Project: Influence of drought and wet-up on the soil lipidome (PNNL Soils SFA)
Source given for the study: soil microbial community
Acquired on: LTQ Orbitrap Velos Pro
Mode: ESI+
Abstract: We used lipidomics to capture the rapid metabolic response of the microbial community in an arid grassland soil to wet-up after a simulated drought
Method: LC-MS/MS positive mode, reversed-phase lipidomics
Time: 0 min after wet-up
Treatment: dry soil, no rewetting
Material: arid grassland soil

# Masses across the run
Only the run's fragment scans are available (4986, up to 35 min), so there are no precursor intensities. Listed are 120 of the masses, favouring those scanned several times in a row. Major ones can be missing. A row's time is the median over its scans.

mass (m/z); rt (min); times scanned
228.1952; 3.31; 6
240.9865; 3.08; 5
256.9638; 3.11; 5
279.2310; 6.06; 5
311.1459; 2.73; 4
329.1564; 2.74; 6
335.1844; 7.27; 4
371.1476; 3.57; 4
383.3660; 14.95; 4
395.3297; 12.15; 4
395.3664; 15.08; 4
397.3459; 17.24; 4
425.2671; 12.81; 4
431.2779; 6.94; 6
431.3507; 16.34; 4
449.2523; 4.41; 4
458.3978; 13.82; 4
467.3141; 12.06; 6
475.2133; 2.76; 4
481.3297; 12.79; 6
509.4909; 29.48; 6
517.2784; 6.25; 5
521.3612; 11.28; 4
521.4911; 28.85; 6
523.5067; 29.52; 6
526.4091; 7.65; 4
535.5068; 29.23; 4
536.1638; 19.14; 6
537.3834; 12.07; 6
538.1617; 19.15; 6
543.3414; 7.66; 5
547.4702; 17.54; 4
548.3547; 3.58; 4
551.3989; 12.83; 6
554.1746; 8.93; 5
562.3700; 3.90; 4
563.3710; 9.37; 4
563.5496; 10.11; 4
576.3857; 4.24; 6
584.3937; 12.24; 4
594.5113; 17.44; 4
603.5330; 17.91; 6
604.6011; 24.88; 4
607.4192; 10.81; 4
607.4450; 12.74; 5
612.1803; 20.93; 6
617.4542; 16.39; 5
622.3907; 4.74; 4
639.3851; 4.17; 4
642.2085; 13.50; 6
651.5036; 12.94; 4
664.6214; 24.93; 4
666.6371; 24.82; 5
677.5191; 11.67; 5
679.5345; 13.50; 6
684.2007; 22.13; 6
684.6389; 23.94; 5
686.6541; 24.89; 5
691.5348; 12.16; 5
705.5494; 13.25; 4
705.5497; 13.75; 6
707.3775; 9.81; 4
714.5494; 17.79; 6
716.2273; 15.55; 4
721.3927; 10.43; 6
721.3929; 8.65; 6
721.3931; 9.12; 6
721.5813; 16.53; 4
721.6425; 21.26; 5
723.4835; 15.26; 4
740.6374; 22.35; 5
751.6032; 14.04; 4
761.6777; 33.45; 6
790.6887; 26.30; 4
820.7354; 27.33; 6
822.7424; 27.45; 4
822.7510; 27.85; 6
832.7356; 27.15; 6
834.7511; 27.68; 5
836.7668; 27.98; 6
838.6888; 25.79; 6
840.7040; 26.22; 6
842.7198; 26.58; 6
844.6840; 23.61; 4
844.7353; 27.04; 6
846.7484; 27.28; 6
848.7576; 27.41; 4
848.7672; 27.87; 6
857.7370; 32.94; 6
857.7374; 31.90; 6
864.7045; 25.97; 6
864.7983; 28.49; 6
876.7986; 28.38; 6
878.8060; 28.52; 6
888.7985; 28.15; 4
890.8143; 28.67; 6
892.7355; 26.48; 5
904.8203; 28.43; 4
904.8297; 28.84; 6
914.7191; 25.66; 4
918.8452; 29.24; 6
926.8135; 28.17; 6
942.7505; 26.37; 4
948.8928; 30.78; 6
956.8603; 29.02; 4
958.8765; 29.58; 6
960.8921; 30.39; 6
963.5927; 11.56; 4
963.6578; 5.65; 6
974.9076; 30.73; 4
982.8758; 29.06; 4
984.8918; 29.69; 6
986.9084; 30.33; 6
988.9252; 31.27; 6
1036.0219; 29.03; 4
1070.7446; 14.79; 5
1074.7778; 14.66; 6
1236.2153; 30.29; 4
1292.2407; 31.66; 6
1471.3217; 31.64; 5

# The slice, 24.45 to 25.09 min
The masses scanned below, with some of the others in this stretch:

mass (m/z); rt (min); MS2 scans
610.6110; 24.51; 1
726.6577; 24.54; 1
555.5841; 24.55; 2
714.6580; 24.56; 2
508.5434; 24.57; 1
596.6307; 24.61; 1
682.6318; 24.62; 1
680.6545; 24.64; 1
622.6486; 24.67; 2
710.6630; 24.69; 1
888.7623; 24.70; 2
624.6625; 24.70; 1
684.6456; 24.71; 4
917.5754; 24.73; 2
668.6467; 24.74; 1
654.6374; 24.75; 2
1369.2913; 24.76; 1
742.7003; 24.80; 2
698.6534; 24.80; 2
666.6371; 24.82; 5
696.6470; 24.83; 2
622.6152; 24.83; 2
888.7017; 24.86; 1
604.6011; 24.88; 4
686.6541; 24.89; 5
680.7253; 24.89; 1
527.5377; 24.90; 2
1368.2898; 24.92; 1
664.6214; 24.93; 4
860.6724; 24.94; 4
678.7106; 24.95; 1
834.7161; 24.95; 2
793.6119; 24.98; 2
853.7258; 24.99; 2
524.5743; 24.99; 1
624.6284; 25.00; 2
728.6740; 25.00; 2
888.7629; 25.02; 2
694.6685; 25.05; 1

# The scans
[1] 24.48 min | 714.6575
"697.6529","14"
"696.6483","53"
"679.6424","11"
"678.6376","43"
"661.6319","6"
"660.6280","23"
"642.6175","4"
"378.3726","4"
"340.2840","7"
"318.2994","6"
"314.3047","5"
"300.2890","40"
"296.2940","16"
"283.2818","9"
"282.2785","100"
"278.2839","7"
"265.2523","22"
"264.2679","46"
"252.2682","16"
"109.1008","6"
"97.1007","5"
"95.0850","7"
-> Tentatively the lipid Cer 43:0;O5 (C43H87NO6, [M+H]+). Estimated probability 0.59.
Assigned peaks:
696.6483 = C43H86NO5+
678.6376 = C43H84NO4+
660.6280 = C43H82NO3+
642.6175 = C43H80NO2+
378.3726 = C25H48NO+
340.2840 = C20H38NO3+
318.2994 = C18H40NO3+
314.3047 = C19H40NO2+
300.2890 = C18H38NO2+
296.2940 = C19H38NO+
282.2785 = C18H36NO+
278.2839 = C19H36N+
265.2523 = C18H33O+
264.2679 = C18H34N+
252.2682 = C17H34N+
109.1008 = C8H13+
97.1007 = C7H13+
95.0850 = C7H11+

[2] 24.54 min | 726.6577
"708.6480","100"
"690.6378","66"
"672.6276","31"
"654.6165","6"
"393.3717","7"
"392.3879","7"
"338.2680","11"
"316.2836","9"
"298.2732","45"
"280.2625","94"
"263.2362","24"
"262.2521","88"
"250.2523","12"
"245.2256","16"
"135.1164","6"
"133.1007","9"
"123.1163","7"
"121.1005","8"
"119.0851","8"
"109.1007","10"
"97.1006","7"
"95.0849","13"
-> Tentatively the lipid Cer 44:1;O5 (C44H87NO6, [M+H]+). Estimated probability 0.69.
Assigned peaks:
708.6480 = C44H86NO5+
690.6378 = C44H84NO4+
672.6276 = C44H82NO3+
654.6165 = C44H80NO2+
393.3717 = C26H49O2+
392.3879 = C26H50NO+
338.2680 = C20H36NO3+
316.2836 = C18H38NO3+
298.2732 = C18H36NO2+
280.2625 = C18H34NO+
263.2362 = C18H31O+
262.2521 = C18H32N+
250.2523 = C17H32N+
245.2256 = C18H29+
135.1164 = C10H15+
133.1007 = C10H13+
123.1163 = C9H15+
121.1005 = C9H13+
119.0851 = C9H11+
109.1007 = C8H13+
97.1006 = C7H13+
95.0849 = C7H11+

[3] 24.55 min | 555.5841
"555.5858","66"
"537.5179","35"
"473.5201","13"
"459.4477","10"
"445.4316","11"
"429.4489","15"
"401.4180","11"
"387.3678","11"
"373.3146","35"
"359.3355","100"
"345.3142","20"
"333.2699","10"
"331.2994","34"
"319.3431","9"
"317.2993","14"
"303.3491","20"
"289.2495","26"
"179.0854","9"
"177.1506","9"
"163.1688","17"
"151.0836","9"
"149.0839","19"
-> Ion formula C40H75+; adduct and structure open. This scan alone may not settle the call. Some main peaks are unassigned, so the spectrum may be mixed.

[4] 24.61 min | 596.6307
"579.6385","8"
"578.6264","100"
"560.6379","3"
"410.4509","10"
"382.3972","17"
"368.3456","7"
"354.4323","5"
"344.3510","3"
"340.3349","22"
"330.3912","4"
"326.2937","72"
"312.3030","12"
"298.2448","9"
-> Tentative composition C39H82NO2+.

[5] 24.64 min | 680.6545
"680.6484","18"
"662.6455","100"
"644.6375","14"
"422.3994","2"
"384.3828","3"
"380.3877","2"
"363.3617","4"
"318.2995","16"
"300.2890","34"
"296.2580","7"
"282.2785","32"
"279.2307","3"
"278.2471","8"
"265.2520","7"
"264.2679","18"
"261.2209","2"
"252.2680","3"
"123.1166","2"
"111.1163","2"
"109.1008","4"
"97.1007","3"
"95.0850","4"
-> Ion C43H86NO4+, likely [M+H]+ of C43H85NO4; structure open. Estimated probability 0.98.
Assigned peaks:
680.6484 = precursor
662.6455 = C43H84NO3+
363.3617 = C25H47O+
318.2995 = C18H40NO3+
300.2890 = C18H38NO2+
296.2580 = C18H34NO2+
282.2785 = C18H36NO+
278.2471 = C18H32NO+
265.2520 = C18H33O+
264.2679 = C18H34N+
95.0850 = C7H11+

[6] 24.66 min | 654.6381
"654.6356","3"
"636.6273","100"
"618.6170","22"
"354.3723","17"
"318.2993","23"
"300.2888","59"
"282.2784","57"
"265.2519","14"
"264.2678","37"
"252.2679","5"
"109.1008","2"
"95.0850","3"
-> Likely the lipid Cer 41:0;O3 (C41H83NO4, [M+H]+). Estimated probability 0.78.
Assigned peaks:
654.6356 = precursor
636.6273 = C41H82NO3+
618.6170 = C41H80NO2+
354.3723 = C23H48NO+
318.2993 = C18H40NO3+
300.2888 = C18H38NO2+
282.2784 = C18H36NO+
265.2519 = C18H33O+
264.2678 = C18H34N+
252.2679 = C17H34N+

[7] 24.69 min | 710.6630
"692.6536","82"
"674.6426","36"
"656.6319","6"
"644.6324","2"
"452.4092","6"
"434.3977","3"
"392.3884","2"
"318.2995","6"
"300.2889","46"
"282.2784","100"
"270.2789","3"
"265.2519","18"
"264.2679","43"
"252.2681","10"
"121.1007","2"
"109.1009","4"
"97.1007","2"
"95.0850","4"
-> Tentatively the lipid Cer 44:1;O4 (C44H87NO5, [M+H]+). Estimated probability 0.58.
Assigned peaks:
692.6536 = C44H86NO4+
674.6426 = C44H84NO3+
656.6319 = C44H82NO2+
452.4092 = C28H54NO3+
318.2995 = C18H40NO3+
300.2889 = C18H38NO2+
282.2784 = C18H36NO+
265.2519 = C18H33O+
264.2679 = C18H34N+
252.2681 = C17H34N+
95.0850 = C7H11+

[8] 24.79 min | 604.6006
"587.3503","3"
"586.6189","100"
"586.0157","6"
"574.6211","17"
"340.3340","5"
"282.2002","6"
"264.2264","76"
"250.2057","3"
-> Ion formula C40H78NO2+; adduct and structure open. This scan alone may not settle the call. Some main peaks are unassigned, so the spectrum may be mixed.

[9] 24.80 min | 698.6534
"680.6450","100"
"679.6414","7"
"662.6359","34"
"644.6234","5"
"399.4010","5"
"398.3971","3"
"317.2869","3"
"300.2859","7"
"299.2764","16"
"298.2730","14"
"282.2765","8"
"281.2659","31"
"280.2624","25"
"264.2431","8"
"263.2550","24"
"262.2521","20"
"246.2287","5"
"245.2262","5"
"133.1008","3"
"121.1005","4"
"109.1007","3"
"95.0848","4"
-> Tentative composition C43H86NO5+. The selected precursor is its M+2 isotope peak.

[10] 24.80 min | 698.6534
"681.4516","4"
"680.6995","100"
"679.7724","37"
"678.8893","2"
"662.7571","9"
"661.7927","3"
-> Tentative composition C43H86NO5+. The selected precursor is its M+2 isotope peak.

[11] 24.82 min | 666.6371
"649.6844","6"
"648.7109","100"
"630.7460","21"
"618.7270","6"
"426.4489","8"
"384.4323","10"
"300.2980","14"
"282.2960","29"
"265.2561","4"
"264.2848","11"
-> Tentative composition C42H84NO4+. This scan alone may not settle the call. Some main peaks are unassigned, so the spectrum may be mixed.

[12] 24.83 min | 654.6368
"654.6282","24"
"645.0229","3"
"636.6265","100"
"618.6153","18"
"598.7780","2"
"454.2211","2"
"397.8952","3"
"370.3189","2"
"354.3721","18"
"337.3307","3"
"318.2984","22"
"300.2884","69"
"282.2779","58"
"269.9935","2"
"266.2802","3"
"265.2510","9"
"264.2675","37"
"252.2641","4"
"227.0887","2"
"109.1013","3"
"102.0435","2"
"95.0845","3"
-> Likely the lipid Cer 41:0;O3 (C41H83NO4, [M+H]+). Estimated probability 0.78.
Assigned peaks:
636.6265 = C41H82NO3+
618.6153 = C41H80NO2+
354.3721 = C23H48NO+
318.2984 = C18H40NO3+
300.2884 = C18H38NO2+
282.2779 = C18H36NO+
265.2510 = C18H33O+
264.2675 = C18H34N+

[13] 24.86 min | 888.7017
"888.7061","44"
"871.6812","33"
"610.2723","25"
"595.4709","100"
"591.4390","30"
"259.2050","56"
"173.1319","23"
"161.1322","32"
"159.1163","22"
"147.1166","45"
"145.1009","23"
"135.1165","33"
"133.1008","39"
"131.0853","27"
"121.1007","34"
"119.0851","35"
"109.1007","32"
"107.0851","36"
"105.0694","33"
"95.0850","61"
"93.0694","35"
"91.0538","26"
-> [M+NH4]+ of TG 54:10, C57H90O6 (rule-based lipid annotation).
Assigned peaks:
888.7061 = precursor
871.6812 = C57H91O6+
595.4709 = C39H63O4+
591.4390 = C39H59O4+
259.2050 = C18H27O+
173.1319 = C13H17+
161.1322 = C12H17+
159.1163 = C12H15+
147.1166 = C11H15+
145.1009 = C11H13+
135.1165 = C10H15+
133.1008 = C10H13+
131.0853 = C10H11+
121.1007 = C9H13+
119.0851 = C9H11+
109.1007 = C8H13+
107.0851 = C8H11+
105.0694 = C8H9+
95.0850 = C7H11+
93.0694 = C7H9+
91.0538 = C7H7+

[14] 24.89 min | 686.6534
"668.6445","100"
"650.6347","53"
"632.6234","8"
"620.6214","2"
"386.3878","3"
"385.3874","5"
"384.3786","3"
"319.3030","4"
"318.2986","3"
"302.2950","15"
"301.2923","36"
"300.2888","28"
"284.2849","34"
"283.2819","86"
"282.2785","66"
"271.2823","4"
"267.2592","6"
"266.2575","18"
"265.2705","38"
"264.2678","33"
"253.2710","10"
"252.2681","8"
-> Tentative composition C42H86NO5+. The selected precursor is its M+2 isotope peak.

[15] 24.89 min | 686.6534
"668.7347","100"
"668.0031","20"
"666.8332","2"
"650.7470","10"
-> Tentative composition C42H86NO5+. The selected precursor is its M+2 isotope peak.

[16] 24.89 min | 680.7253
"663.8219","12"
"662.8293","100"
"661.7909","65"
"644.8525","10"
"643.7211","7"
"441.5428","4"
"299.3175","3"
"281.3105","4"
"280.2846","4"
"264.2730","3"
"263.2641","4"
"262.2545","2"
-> Reads as inorganic or metal-containing ion. Estimated probability 0.80.

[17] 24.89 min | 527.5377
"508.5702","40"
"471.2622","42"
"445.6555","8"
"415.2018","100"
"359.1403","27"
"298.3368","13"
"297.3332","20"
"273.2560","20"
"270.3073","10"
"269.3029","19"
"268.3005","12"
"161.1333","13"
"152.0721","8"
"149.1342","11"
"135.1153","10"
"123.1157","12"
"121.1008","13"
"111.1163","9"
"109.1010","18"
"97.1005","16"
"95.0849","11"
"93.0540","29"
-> Fragments with one fitting formula: 123.1157 C9H15+, 121.1008 C9H13+, 111.1163 C8H15+, 109.1010 C8H13+, 97.1005 C7H13+, 95.0849 C7H11+, 93.0540 C3H9O3+.

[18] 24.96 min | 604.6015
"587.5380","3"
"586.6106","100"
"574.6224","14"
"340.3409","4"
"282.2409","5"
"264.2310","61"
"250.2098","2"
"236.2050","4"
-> Reads as inorganic or metal-containing ion. Estimated probability 0.80.

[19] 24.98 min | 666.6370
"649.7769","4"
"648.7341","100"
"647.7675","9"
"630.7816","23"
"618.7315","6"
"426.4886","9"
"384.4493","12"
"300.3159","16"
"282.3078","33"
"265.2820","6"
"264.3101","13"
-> Tentative composition C42H84NO4+. This scan alone may not settle the call. Some main peaks are unassigned, so the spectrum may be mixed.

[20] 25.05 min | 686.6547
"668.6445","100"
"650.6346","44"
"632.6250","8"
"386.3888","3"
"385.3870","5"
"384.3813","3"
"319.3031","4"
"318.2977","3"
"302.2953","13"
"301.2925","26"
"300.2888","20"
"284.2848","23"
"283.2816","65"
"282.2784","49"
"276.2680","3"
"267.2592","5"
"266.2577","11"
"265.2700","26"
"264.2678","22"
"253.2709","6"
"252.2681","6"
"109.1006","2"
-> Tentative composition C42H86NO5+. The selected precursor is its M+2 isotope peak.

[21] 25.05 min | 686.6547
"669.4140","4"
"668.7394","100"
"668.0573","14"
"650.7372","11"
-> Ion formula C42H86NO5+; adduct and structure open. The selected precursor is its M+2 isotope peak.

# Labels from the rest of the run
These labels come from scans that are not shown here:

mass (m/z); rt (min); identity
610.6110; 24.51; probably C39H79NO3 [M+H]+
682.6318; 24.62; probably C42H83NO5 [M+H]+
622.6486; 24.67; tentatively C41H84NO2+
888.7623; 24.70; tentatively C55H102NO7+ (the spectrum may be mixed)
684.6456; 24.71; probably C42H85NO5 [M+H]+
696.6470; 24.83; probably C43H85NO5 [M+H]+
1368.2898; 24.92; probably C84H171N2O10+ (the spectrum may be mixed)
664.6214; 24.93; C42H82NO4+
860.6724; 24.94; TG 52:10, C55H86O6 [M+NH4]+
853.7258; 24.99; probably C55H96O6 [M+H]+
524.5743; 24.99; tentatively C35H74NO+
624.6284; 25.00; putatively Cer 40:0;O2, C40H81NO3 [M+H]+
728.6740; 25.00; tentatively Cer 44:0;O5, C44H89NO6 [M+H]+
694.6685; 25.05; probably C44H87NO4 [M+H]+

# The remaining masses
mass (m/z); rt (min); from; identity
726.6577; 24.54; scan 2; tentatively Cer 44:1;O5, C44H87NO6 [M+H]+
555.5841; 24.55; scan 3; probably C40H75+ (the spectrum may be mixed)
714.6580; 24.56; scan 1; tentatively Cer 43:0;O5, C43H87NO6 [M+H]+
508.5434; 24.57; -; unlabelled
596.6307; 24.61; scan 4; tentatively C39H82NO2+
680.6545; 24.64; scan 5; probably C43H85NO4 [M+H]+
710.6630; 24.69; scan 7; tentatively Cer 44:1;O4, C44H87NO5 [M+H]+
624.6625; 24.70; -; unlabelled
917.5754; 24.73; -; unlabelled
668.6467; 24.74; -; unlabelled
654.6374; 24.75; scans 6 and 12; likely Cer 41:0;O3, C41H83NO4 [M+H]+
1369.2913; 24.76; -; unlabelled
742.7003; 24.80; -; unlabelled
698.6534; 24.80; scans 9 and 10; perhaps an isotope peak of C43H86NO5+
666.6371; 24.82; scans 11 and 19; tentatively C42H84NO4+ (the spectrum may be mixed)
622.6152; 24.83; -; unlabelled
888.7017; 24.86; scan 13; TG 54:10, C57H90O6 [M+NH4]+
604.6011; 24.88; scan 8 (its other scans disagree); probably C40H78NO2+ (the spectrum may be mixed)
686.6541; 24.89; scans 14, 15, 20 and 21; perhaps an isotope peak of C42H86NO5+
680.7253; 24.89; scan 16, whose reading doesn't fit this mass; unlabelled
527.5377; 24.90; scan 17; unlabelled
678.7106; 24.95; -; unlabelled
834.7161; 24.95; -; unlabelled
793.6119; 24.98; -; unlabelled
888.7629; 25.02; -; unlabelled